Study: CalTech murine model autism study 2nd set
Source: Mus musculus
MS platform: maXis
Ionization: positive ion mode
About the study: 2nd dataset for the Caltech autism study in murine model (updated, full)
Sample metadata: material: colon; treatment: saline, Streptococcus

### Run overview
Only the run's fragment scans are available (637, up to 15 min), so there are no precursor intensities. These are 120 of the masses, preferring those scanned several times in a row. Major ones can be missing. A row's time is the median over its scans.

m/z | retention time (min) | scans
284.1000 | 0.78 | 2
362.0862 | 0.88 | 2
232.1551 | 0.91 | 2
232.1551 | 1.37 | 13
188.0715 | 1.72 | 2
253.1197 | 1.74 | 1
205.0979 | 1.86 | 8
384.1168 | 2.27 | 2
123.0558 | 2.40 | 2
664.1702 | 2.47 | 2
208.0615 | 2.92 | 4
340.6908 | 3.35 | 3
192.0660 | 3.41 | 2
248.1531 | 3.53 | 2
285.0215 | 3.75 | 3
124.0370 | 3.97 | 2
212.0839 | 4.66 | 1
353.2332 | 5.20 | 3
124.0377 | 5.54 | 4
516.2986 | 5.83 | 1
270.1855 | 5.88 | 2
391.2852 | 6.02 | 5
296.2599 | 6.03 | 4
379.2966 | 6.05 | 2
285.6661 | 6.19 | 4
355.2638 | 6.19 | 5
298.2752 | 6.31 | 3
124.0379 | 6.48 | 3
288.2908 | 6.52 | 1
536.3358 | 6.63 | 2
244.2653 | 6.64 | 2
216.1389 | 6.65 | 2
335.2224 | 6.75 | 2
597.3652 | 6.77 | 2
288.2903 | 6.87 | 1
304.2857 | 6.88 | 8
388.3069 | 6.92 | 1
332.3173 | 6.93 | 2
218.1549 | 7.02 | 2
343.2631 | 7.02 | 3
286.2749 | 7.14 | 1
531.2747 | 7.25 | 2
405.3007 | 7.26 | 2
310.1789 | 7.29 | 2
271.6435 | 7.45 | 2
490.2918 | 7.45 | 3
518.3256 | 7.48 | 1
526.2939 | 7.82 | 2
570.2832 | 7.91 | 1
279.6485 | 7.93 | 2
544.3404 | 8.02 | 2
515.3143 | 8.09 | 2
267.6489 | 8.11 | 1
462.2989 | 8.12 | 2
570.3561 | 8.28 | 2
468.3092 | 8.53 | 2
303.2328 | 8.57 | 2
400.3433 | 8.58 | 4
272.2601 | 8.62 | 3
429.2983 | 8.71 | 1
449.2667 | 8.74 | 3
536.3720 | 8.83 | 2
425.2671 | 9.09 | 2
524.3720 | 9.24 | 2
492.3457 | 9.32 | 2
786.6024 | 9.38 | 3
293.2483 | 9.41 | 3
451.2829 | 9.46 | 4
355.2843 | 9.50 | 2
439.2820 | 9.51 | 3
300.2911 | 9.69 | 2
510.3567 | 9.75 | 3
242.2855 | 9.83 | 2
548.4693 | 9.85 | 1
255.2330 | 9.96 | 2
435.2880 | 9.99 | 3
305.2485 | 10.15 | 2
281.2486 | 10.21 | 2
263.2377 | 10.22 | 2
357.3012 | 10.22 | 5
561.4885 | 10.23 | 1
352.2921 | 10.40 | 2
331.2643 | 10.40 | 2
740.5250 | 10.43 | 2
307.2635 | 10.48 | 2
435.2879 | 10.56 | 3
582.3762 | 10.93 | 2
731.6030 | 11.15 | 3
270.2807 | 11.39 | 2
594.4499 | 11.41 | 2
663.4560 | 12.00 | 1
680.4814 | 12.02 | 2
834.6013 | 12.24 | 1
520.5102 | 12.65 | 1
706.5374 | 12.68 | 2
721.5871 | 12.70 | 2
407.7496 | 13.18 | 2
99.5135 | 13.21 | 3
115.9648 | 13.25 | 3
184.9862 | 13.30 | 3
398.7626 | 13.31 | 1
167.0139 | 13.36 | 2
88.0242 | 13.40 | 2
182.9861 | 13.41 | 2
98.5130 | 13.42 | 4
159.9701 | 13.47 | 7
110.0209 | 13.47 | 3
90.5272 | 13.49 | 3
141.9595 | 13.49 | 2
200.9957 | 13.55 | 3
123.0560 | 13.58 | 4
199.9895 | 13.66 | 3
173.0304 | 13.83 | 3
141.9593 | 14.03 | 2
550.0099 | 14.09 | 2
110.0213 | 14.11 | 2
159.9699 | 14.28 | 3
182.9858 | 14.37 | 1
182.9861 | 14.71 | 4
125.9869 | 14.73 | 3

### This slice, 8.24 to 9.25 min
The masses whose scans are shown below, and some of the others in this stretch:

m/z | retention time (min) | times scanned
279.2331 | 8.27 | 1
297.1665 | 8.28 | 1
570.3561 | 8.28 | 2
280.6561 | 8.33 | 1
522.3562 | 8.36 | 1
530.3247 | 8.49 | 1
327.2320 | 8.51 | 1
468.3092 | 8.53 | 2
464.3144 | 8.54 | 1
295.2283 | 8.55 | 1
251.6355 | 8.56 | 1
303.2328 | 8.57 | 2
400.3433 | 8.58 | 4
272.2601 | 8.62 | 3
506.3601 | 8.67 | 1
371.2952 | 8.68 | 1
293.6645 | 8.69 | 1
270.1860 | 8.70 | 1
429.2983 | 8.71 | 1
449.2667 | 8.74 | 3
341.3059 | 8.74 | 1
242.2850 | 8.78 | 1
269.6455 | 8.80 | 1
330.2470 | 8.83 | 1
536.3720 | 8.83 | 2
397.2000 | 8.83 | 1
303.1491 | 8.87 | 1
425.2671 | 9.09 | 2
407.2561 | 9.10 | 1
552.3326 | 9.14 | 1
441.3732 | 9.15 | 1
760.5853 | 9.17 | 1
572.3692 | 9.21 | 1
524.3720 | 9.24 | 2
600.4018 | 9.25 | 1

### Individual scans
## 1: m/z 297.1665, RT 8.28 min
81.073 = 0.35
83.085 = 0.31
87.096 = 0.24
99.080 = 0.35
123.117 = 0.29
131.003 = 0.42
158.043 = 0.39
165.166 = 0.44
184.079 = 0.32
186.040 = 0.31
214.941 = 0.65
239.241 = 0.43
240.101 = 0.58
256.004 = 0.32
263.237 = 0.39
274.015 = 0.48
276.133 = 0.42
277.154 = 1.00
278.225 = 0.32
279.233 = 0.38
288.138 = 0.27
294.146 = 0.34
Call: By mass alone: 123.117 C9H15+, 83.085 C6H11+.

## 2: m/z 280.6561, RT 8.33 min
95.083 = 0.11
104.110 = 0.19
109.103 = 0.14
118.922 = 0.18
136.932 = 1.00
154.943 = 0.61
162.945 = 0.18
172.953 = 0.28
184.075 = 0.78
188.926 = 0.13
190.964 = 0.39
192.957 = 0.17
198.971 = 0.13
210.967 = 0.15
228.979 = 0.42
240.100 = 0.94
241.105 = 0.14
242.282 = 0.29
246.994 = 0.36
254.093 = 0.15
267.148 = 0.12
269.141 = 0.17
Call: Reads as inorganic or metal-containing ion. This scan alone may not settle the call.

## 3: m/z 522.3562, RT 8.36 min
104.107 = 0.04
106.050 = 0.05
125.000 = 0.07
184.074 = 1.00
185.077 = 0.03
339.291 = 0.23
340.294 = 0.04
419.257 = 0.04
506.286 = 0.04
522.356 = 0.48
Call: LPC 18:1, C26H52NO7P, [M+H]+; lysophosphatidylcholine by its class-specific fragments. Double-bond position and branching are not determined.
Peak formulas, by exact mass: m/z 104.107 C5H14NO+ | m/z 106.050 C3H8NO3+ | m/z 125.000 C2H6O4P+ | m/z 184.074 C5H15NO4P+ | m/z 339.291 C21H39O3+ | m/z 522.356 precursor

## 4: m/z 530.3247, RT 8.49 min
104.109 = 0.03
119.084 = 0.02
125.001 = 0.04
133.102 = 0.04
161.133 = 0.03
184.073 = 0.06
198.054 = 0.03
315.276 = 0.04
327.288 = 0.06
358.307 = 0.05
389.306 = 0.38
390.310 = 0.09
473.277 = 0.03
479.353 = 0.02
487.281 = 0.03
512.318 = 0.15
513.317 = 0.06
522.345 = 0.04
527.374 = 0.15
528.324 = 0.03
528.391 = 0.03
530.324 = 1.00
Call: The ion is C27H49NO7P+. Likely class: Glycerophospholipids.
Peak formulas, by exact mass: m/z 125.001 C2H6O4P+ | m/z 133.102 C10H13+ | m/z 161.133 C12H17+ | m/z 184.073 C5H15NO4P+ | m/z 198.054 C5H13NO5P+ | m/z 389.306 C25H41O3+ | m/z 512.318 C27H47NO6P+ loss of H2O | m/z 530.324 precursor

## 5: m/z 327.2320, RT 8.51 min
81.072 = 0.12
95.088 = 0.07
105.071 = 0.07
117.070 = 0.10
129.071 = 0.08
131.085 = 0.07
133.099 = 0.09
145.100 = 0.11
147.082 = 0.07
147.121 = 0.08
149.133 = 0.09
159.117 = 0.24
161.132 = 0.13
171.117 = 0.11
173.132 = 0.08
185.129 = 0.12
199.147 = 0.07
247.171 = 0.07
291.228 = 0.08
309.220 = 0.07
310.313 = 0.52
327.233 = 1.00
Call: Tentative composition C22H31O2+.

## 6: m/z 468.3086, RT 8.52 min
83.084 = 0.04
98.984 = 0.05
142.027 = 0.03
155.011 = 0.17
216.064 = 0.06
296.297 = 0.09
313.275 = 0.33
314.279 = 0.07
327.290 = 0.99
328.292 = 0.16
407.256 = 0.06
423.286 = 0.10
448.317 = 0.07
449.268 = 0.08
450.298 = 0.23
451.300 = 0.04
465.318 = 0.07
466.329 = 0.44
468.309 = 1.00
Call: LPE 17:0, C22H46NO7P, [M+H]+; lysophosphatidylethanolamine by its class-specific fragments. The spectrum gives chain length, not branching or attachment site.
Peak formulas, by exact mass: m/z 98.984 H4O4P+ | m/z 155.011 C3H8O5P+ | m/z 216.064 C5H15NO6P+ | m/z 296.297 C19H38NO+ | m/z 313.275 C19H37O3+ | m/z 327.290 C20H39O3+ | m/z 407.256 C20H40O6P+ loss of C2H7NO | m/z 450.298 C22H45NO6P+ loss of H2O | m/z 468.309 precursor

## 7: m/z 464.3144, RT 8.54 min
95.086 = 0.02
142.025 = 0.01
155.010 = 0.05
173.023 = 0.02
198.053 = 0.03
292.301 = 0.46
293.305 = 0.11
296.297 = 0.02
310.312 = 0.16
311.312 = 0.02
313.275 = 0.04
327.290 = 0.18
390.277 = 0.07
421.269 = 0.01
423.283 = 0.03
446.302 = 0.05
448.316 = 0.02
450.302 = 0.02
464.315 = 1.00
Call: Tentative: LPE O-18:2 (C23H46NO6P, [M+H]+). The chain is known only by its carbons and double bonds. Compound class: ether lysophosphatidylethanolamine.
Peak formulas, by exact mass: m/z 198.053 C5H13NO5P+ | m/z 292.301 C20H38N+ | m/z 310.312 C20H40NO+ | m/z 390.277 C20H41NO4P+ loss of C3H6O2 | m/z 464.315 precursor

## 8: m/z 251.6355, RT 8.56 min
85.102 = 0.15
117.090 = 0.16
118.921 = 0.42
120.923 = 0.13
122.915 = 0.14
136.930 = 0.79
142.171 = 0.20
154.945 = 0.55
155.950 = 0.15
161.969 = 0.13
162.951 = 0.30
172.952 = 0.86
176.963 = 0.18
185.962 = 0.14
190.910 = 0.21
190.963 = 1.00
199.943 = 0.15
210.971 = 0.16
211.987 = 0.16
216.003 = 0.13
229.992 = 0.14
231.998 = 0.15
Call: Reads as inorganic or metal-containing ion.

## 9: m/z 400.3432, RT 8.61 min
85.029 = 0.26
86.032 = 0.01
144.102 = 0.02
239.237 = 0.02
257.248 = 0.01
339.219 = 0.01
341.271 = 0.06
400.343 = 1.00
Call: [M+H]+ of CAR 16:0, C23H45NO4 (rule-based lipid annotation).
Peak formulas, by exact mass: m/z 85.029 C4H5O2+ | m/z 144.102 C7H14NO2+ | m/z 341.271 C20H37O4+ loss of C3H9N | m/z 400.343 precursor

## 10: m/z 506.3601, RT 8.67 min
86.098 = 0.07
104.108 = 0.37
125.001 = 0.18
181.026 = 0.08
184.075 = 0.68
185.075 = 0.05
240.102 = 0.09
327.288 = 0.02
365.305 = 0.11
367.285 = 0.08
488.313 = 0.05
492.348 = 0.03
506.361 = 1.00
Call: [M+H]+ of LPC O-18:2, C26H52NO6P.
Peak formulas, by exact mass: m/z 104.108 C5H14NO+ | m/z 125.001 C2H6O4P+ | m/z 181.026 C5H10O5P+ | m/z 184.075 C5H15NO4P+ | m/z 240.102 C8H19NO5P+ | m/z 365.305 C23H41O3+ | m/z 492.348 C25H51NO6P+ loss of CH2 | m/z 506.361 precursor

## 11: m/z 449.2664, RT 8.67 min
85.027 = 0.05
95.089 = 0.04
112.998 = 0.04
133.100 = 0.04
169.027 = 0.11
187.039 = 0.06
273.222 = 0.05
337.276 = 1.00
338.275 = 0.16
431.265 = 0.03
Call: Tentative composition C22H42O7P+. This scan alone may not settle the call.
Peak formulas, by exact mass: m/z 169.027 C4H10O5P+ | m/z 187.039 C11H7O3+ | m/z 273.222 C19H29O+ | m/z 337.276 C21H37O3+
Ranked candidates for C22H41O7P [M+H]+: CCCCCC=CCC=CCCCCCCCC(=O)OCC(O)COP(=O)(O)OC, p=27% | CCCCCC=CCC=CCCCCCCCC(=O)OC(CO)COP(=O)(O)OC (in silico), p=3% | other, p=70%

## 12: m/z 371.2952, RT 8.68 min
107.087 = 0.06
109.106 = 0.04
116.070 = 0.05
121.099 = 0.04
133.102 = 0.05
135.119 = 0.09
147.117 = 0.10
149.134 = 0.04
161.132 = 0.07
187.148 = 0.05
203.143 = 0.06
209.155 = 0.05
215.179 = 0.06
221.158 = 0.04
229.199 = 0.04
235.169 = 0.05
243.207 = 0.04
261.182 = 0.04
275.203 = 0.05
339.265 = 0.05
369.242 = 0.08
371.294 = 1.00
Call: By mass alone: 147.117 C11H15+, 133.102 C10H13+, 107.087 C8H11+.

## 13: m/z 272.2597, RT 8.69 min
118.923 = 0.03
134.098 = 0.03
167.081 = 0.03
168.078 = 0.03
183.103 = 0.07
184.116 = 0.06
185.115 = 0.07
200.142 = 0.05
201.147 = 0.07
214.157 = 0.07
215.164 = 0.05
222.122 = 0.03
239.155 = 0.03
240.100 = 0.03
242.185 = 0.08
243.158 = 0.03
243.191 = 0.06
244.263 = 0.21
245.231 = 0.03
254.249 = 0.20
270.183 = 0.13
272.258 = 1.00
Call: Tentative composition C16H34NO2+.

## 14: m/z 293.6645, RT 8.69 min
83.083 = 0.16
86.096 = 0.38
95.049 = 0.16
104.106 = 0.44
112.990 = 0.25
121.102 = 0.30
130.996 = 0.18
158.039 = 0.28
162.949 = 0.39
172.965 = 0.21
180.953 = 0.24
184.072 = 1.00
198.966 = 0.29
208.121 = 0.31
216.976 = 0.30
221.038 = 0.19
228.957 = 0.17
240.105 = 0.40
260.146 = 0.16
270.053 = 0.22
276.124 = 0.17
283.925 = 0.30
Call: By mass alone: 86.096 C5H12N+.

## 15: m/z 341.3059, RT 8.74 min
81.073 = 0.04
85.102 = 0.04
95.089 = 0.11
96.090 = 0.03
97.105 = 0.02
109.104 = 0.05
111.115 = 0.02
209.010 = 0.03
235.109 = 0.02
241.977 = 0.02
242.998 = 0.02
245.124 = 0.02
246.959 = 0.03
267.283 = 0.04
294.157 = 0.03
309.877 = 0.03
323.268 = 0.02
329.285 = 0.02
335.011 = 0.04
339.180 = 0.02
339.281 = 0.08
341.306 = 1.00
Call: Tentative composition C21H41O3+.

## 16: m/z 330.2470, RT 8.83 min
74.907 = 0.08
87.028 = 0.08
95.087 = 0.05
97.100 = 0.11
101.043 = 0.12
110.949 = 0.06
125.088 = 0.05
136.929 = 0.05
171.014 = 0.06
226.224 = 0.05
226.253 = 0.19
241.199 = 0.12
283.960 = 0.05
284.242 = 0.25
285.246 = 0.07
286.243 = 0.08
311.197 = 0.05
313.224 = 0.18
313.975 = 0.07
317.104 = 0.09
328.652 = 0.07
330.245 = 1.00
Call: Precursor loses CH2O2 to 284.242.

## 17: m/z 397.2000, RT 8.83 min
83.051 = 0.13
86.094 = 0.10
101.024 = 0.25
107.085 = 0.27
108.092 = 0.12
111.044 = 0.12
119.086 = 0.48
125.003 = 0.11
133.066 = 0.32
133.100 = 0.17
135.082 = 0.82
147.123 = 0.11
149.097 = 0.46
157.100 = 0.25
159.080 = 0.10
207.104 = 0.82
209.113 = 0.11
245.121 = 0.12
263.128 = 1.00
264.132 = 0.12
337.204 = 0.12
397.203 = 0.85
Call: By mass alone: 149.097 C10H13O+, 135.082 C9H11O+, 119.086 C9H11+, 101.024 C4H5O3+.

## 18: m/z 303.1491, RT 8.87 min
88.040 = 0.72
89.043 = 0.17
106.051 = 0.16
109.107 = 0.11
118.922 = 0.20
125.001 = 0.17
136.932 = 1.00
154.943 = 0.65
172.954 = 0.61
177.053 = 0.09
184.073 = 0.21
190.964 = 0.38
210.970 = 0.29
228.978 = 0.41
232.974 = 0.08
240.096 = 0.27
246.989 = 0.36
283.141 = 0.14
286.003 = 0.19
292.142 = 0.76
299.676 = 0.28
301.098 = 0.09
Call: By mass alone: 106.051 C3H8NO3+, 88.040 C3H6NO2+.

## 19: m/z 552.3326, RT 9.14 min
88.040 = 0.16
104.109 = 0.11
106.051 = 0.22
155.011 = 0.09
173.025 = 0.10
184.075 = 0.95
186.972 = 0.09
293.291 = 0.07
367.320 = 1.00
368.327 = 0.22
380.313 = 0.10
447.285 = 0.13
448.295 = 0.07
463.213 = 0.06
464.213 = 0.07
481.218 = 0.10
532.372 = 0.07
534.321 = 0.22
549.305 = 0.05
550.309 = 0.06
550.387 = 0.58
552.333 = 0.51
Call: By mass alone: 106.051 C3H8NO3+, 88.040 C3H6NO2+.

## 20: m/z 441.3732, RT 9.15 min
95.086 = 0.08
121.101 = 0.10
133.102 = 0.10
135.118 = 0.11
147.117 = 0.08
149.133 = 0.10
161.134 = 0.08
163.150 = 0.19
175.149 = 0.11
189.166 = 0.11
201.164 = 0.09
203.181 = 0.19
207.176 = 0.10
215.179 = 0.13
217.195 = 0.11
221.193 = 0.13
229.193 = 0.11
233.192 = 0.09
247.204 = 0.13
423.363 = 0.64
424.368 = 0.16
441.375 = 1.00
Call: [M+H]+ of C30H48O2; a weak lead is Soyaspongenol C, CC1(C)C=CC2(C)CCC3(C)C(=CCC4C5(C)CCC(O)C(C)(CO)C5CCC43C)C2C1 or something close to it. Likely class: Prenol lipids.
Peak formulas, by exact mass: m/z 95.086 C7H11+ | m/z 121.101 C9H13+ | m/z 133.102 C10H13+ | m/z 135.118 C10H15+ | m/z 147.117 C11H15+ | m/z 149.133 C11H17+ | m/z 161.134 C12H17+ | m/z 163.150 C12H19+ | m/z 175.149 C13H19+ | m/z 189.166 C14H21+ | m/z 201.164 C15H21+ | m/z 203.181 C15H23+ | m/z 207.176 C14H23O+ | m/z 217.195 C16H25+ | m/z 233.192 C16H25O+ | m/z 423.363 C30H47O+ loss of H2O | m/z 441.375 precursor
Ranked candidates for C30H48O2 [M+H]+: Soyaspongenol C, CC1(C)C=CC2(C)CCC3(C)C(=CCC4C5(C)CCC(O)C(C)(CO)C5CCC43C)C2C1, p=27% | CC1(C)CCC23CCC4(C)C(CCC5C6(C)CC(=O)CC(C)(C)C6CCC54C)C2C1OC3, p=11% | allobetulone, CC1(C)CCC23CCC4(C)C(CCC5C6(C)CCC(=O)C(C)(C)C6CCC54C)C2C1OC3, p=8% | other, p=54%

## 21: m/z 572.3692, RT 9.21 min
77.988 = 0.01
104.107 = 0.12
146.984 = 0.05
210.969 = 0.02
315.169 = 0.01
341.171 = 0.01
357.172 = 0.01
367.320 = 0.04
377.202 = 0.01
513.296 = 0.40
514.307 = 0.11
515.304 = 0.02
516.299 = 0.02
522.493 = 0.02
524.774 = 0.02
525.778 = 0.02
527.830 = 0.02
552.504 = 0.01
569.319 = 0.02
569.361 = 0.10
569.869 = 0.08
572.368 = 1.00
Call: A weak lead: LPC 20:1, C28H56NO7P, [M+Na]+.
Peak formulas, by exact mass: m/z 104.107 C5H14NO+ | m/z 146.984 C4H4O4P+ | m/z 367.320 C21H44NaO3+ | m/z 513.296 C25H47NaO7P+ loss of C3H9N

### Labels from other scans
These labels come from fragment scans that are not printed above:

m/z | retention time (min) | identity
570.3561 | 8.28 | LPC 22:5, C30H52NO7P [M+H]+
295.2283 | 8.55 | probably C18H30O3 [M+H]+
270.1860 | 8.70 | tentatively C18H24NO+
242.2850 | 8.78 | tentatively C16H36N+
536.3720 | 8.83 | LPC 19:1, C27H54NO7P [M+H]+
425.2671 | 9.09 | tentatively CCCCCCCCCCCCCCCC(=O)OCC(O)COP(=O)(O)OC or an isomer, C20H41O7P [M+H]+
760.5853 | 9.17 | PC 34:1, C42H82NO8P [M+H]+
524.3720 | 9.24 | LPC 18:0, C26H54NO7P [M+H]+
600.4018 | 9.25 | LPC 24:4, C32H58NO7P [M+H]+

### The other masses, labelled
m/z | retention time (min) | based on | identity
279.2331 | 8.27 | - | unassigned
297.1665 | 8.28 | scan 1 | unassigned
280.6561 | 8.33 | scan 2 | probably an inorganic or metal-containing ion
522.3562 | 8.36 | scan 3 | LPC 18:1, C26H52NO7P [M+H]+
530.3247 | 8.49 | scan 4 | C27H49NO7P+
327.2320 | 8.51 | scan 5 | tentatively C22H31O2+
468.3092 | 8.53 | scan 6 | LPE 17:0, C22H46NO7P [M+H]+
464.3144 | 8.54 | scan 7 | tentatively LPE O-18:2 or an isomer, C23H46NO6P [M+H]+
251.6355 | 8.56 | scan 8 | probably an inorganic or metal-containing ion
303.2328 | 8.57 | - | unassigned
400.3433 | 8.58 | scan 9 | CAR 16:0, C23H45NO4 [M+H]+
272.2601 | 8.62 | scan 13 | tentatively C16H34NO2+
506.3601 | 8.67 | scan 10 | LPC O-18:2, C26H52NO6P [M+H]+
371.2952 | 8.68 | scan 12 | unassigned
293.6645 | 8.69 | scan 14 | unassigned
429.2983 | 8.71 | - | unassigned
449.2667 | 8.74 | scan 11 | tentatively C22H42O7P+
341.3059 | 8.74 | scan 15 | tentatively C21H41O3+
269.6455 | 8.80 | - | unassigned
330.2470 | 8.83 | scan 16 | unassigned
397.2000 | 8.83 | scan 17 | unassigned
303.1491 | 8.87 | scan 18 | unassigned
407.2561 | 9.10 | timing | probably [M+H-H2O]+ of the molecule that gives 425.2671 (tentatively CCCCCCCCCCCCCCCC(=O)OCC(O)COP(=O)(O)OC or an isomer)
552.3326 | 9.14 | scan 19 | unassigned
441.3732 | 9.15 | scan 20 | tentatively Soyaspongenol C or an isomer, C30H48O2 [M+H]+
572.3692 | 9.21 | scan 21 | tentatively LPC 20:1, C28H56NO7P [M+Na]+

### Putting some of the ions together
- At 9.09 min, 2 masses probably come from one molecule, tentatively CCCCCCCCCCCCCCCC(=O)OCC(O)COP(=O)(O)OC or an isomer (C20H41O7P): 425.2671 [M+H]+ and 407.2561 [M+H-H2O]+.